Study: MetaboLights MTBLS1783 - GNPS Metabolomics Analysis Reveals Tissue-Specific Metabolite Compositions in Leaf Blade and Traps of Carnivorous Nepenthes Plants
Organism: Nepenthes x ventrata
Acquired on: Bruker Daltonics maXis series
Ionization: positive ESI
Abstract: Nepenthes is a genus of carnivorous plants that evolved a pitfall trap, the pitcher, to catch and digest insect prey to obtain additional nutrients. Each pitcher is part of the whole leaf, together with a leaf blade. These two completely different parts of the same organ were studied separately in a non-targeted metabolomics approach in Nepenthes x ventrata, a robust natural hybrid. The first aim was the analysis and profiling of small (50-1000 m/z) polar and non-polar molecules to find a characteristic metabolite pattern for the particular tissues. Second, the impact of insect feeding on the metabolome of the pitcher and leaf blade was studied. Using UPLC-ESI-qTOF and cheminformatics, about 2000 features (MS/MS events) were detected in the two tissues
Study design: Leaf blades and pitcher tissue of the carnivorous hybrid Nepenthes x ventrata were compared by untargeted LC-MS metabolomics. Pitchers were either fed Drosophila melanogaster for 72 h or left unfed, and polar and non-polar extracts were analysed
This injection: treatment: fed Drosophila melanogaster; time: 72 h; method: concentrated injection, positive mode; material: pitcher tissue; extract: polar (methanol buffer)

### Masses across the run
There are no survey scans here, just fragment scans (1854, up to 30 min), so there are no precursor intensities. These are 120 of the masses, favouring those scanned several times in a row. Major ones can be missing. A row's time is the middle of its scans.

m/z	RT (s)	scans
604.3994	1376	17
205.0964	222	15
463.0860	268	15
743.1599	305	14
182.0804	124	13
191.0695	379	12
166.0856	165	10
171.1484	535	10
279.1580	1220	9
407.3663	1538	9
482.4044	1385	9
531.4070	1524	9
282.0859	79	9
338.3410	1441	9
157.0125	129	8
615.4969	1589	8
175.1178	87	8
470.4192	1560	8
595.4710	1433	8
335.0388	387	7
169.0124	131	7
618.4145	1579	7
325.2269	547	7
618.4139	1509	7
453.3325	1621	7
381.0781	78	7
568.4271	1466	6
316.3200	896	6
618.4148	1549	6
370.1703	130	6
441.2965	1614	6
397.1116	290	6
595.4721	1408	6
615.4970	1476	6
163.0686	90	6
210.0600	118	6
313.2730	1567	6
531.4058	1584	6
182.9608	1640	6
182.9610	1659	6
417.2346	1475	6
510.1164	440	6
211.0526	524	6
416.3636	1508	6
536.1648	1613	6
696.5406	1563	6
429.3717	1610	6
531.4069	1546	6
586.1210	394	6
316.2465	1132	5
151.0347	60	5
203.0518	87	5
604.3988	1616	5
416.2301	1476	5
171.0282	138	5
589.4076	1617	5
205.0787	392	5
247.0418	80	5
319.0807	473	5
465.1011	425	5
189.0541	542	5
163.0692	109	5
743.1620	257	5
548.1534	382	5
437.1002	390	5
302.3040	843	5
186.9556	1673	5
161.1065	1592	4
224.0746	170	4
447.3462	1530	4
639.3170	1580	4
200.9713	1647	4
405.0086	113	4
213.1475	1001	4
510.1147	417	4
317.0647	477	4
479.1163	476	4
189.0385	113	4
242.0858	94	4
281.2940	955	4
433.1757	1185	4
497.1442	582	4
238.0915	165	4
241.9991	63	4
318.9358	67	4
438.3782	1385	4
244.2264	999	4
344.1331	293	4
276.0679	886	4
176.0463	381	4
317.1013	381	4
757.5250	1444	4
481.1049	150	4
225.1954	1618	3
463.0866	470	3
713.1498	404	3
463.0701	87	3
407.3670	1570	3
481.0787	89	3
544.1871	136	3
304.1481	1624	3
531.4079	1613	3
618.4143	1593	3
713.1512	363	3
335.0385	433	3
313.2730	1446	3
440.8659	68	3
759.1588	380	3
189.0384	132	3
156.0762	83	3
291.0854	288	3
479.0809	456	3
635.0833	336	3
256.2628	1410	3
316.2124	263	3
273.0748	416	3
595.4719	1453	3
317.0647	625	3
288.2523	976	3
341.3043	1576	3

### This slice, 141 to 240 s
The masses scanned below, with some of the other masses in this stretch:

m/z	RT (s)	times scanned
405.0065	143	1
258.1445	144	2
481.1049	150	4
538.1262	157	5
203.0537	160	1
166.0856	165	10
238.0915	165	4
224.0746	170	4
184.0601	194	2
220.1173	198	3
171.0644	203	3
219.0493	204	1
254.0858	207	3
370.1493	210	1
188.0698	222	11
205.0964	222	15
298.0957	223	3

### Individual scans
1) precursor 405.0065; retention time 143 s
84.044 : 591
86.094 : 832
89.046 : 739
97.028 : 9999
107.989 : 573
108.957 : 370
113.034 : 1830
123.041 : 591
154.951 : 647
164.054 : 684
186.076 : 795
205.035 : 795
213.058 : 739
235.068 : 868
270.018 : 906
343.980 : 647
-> Assigned ions: 186.076 C8H12NO4+, 113.034 C4H5N2O2+, 97.028 C5H5O2+, 84.044 C4H6NO+. Tentatively Uridine 5'-diphosphate, O=c1ccn(C2OC(COP(=O)(O)OP(=O)(O)O)C(O)C2O)c(=O)[nH]1 or a related isomer (C9H14N2O12P2, [M+H]+).
Structure candidates for C9H14N2O12P2 [M+H]+, most likely first: Uridine 5'-diphosphate, O=c1ccn(C2OC(COP(=O)(O)OP(=O)(O)O)C(O)C2O)c(=O)[nH]1, p=0.46; O=c1ccn(C2OC(CO)C(OP(=O)(O)OP(=O)(O)O)C2O)c(=O)[nH]1, p=0.06; something else, p=0.48

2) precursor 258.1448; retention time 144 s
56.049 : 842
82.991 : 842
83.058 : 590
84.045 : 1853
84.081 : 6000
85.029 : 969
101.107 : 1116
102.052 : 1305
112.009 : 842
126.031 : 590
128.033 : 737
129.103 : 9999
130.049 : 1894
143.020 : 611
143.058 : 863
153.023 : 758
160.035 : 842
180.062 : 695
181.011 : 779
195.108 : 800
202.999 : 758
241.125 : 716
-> The ion is C11H20N3O4+. Class: Carboxylic acids and derivatives.
Structure candidates for C11H21N3O5 [M+H-H2O]+, most likely first: gamma-Glutamyllysine, NCCCCC(NC(=O)CCC(N)C(=O)O)C(=O)O, p=0.13; something else, p=0.87

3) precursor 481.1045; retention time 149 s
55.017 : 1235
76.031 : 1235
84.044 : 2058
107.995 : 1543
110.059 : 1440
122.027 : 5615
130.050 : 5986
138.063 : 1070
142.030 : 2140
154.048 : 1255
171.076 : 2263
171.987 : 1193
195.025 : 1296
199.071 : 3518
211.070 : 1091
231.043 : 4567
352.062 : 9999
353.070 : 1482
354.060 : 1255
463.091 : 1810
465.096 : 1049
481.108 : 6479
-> Losses from the precursor: C5H7NO3 to 352.062. Fragments with one fitting formula: 171.076 C7H11N2O3+, 130.050 C5H8NO3+, 84.044 C4H6NO+, 55.017 C3H3O+. Possible markers: 84.044 (glutamate or glutamine fragment). Formula candidates: C16H25N4O9S2+, score 0.14. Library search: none.

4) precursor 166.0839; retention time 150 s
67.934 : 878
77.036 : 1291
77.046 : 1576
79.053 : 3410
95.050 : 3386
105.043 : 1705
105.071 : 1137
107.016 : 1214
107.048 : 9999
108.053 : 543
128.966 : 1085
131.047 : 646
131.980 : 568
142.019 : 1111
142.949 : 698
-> Fragments with one fitting formula: 79.053 C6H7+. No formula scored well. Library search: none.

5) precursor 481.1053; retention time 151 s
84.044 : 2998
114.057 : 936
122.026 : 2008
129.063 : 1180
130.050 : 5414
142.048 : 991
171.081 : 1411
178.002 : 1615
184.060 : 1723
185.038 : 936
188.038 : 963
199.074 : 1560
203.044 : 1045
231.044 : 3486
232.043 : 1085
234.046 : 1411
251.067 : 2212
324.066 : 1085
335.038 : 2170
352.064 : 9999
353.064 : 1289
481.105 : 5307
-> Losses from the precursor: C5H7NO3 to 352.064. Fragments with one fitting formula: 130.050 C5H8NO3+, 84.044 C4H6NO+. Possible markers: 84.044 (glutamate or glutamine fragment). No formula scored well. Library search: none.

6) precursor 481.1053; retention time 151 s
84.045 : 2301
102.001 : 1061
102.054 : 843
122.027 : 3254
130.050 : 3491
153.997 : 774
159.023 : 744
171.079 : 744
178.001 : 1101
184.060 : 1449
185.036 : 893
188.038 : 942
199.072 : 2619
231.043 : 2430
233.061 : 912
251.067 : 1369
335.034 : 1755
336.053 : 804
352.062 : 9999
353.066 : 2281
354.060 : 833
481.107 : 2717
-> Losses from the precursor: C5H7NO3 to 352.062. Fragments with one fitting formula: 130.050 C5H8NO3+, 102.054 C4H8NO2+, 84.045 C4H6NO+. Possible markers: 84.045 (glutamate or glutamine fragment). No formula scored well. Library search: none.

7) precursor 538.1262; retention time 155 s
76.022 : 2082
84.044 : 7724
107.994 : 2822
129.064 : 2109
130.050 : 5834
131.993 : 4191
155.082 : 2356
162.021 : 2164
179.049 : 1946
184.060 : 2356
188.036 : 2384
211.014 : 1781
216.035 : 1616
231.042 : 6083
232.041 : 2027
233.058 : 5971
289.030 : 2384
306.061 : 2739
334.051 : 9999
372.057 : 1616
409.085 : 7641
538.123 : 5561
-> Losses from the precursor: C5H7NO3 to 409.085. Fragments with one fitting formula: 130.050 C5H8NO3+, 84.044 C4H6NO+. Possible markers: 84.044 (glutamate or glutamine fragment). No formula scored well. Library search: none.

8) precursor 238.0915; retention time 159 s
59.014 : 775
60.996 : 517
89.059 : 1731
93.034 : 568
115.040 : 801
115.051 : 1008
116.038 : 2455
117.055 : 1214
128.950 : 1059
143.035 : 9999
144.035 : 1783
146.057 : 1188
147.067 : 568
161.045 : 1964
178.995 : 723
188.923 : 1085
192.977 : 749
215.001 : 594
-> Assigned ions: 161.045 C6H9O5+, 117.055 C5H9O3+, 89.059 C4H9O2+. Ion formula probably C8H16NO7+.

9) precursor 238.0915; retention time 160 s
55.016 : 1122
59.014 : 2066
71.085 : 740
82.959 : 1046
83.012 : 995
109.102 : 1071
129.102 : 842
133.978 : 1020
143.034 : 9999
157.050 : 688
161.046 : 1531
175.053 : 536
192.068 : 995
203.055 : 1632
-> Losses from the precursor: H2O + NH3 to 203.055. Ion formula probably C8H16NO7+.

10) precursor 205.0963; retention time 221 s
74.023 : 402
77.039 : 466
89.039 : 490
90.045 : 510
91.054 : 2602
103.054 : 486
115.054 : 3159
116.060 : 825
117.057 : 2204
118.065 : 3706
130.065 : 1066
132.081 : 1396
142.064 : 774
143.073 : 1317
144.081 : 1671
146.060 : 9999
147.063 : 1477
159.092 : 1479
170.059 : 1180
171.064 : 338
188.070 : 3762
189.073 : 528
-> Neutral losses: H3N (ammonia) to 188.070. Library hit: Tryptophan; C11H12N2O2; [M+H]+; c1(CC(N)C(=O)O)c[nH]c2ccccc12.

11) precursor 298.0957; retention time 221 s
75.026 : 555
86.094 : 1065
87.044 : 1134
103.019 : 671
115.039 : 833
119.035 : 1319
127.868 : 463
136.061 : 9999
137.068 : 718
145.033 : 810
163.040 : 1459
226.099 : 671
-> C11H16N5O3S+; most likely C11H15N5O3S as [M+H]+. No structure assigned.

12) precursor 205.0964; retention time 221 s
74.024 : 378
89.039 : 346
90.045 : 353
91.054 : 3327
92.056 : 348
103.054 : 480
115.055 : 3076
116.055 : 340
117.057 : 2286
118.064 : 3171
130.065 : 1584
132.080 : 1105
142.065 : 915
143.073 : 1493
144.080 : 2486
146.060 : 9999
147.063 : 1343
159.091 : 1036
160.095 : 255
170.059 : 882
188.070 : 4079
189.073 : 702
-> Neutral losses: H3N (ammonia) to 188.070. [M+H]+, C11H12N2O2, NC(Cc1c[nH]c2ccccc12)C(=O)O, Tryptophan [level 2]

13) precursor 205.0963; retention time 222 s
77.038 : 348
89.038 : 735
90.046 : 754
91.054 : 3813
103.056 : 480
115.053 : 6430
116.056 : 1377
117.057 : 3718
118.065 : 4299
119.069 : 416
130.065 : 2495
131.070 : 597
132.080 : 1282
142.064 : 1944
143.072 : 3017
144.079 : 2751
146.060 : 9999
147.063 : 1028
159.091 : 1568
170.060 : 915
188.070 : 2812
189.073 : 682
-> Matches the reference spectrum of Tryptophan. Formula C11H12N2O2, ion [M+H]+, structure O=C(O)C(N)Cc1c[nH]c2ccccc12.

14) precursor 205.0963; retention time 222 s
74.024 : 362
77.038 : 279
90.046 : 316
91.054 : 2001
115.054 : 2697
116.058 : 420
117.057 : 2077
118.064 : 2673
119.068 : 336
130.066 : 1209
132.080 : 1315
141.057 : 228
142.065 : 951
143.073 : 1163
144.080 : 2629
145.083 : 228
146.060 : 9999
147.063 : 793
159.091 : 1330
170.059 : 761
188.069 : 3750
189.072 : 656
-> Fragments: 188.069 C11H10NO2+, 146.060 C9H8NO+, 118.064 C8H8N+, 115.054 C9H7+. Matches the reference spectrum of Tryptophan. Formula C11H12N2O2, ion [M+H]+, structure c1ccc2c(CC(N)C(=O)O)c[nH]c2c1. No standard was run, so an isomer is possible.

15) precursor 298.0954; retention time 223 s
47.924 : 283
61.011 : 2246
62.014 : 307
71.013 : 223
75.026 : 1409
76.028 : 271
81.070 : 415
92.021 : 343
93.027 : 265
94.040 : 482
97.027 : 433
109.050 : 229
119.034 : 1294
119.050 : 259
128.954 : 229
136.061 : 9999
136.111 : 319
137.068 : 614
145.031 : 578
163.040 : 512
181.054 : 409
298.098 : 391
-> Tentative: 5'-methylthioadenosine (C11H15N5O3S, [M+H]+), CSCC1OC(n2cnc3c(N)ncnc32)C(O)C1O, or a close isomer.

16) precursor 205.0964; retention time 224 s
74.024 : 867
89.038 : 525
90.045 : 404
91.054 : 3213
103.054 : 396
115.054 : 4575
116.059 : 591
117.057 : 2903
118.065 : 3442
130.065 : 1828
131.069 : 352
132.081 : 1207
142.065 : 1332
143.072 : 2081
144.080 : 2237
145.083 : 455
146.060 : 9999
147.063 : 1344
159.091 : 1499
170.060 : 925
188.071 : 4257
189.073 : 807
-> [M+H]+, C11H12N2O2, NC(Cc1c[nH]c2ccccc12)C(=O)O, Tryptophan [level 2] Regioisomers cannot be ruled out by MS2.

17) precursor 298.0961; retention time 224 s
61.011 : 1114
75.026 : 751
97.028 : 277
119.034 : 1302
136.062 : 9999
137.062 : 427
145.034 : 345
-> [M+H]+ of 5'-methylthioadenosine (C11H15N5O3S); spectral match. CSCC1OC(n2cnc3c(N)ncnc32)C(O)C1O

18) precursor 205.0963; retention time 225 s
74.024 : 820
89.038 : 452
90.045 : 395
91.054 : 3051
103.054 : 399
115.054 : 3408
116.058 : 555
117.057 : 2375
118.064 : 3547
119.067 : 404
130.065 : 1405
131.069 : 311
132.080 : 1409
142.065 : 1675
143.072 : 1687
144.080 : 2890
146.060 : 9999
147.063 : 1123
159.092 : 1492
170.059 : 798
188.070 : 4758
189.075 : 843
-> Fragment formulas: 188.070 C11H10NO2+, 146.060 C9H8NO+. Putatively Tryptophan (C11H12N2O2, [M+H]+): NC(Cc1c[nH]c2ccccc12)C(=O)O No standard was run, so an isomer is possible.

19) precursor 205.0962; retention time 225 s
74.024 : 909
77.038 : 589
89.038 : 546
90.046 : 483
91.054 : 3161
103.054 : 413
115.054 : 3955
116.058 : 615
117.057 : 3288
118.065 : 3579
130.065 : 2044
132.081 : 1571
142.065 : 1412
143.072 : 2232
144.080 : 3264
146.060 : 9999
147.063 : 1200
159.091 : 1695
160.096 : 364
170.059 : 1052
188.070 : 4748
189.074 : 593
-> [M+H]+ of Tryptophan (C11H12N2O2); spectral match. NC(Cc1c[nH]c2ccccc12)C(=O)O

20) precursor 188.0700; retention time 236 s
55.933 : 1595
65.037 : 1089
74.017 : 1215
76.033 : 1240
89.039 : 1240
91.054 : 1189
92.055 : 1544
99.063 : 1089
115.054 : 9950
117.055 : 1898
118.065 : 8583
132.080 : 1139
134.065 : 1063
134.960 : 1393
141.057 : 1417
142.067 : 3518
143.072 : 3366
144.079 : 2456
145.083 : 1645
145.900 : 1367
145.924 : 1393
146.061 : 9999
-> This mass peaks at the same time as that of scan 10, and the two masses fit one molecule, C11H12N2O2, as [M+H]+ there and [M+H-NH3]+ here. That would make the ion C11H10NO2+.

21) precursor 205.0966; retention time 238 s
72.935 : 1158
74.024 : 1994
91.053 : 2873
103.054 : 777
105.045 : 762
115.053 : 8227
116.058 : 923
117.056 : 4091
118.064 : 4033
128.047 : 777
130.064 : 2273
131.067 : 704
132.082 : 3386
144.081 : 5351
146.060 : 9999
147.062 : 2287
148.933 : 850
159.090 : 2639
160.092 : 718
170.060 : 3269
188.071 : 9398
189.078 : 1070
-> Peaks explained: 188.071 C11H10NO2+, 170.060 C11H8NO+, 146.060 C9H8NO+, 144.081 C10H10N+, 118.064 C8H8N+, 115.053 C9H7+. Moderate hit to Tryptophan, NC(Cc1c[nH]c2ccccc12)C(=O)O; C11H12N2O2 as [M+H]+. The formula is firmer than the structure.

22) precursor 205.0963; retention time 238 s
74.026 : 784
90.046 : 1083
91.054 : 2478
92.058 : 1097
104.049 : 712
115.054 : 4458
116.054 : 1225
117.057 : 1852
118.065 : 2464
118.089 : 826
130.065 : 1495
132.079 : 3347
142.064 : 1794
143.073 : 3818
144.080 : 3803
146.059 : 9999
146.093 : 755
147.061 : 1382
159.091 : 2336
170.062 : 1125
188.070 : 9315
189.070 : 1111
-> C11H13N2O2+; most likely C11H12N2O2 as [M+H]+. No structure assigned.

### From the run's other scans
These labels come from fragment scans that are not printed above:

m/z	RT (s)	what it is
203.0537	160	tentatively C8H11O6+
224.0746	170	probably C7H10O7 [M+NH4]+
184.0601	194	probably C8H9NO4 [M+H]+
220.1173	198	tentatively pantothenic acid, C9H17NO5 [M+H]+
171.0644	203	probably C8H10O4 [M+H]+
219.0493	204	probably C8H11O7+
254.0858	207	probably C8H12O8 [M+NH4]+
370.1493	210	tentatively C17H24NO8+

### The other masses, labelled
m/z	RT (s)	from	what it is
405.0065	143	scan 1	tentatively Uridine 5'-diphosphate or an isomer, C9H14N2O12P2 [M+H]+
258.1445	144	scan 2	C11H20N3O4+
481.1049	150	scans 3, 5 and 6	not assigned
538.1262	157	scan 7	not assigned
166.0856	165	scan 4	not assigned
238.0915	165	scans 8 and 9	tentatively C8H16NO7+
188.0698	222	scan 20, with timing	probably [M+H-NH3]+ of the molecule that gives 205.0964 (putatively Tryptophan)
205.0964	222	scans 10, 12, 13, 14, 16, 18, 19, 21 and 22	putatively Tryptophan, C11H12N2O2 [M+H]+
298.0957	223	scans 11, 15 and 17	putatively 5'-methylthioadenosine, C11H15N5O3S [M+H]+

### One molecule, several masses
- At 222 s, 2 masses probably come from one molecule, putatively Tryptophan (C11H12N2O2): 205.0964 [M+H]+ and 188.0698 [M+H-NH3]+.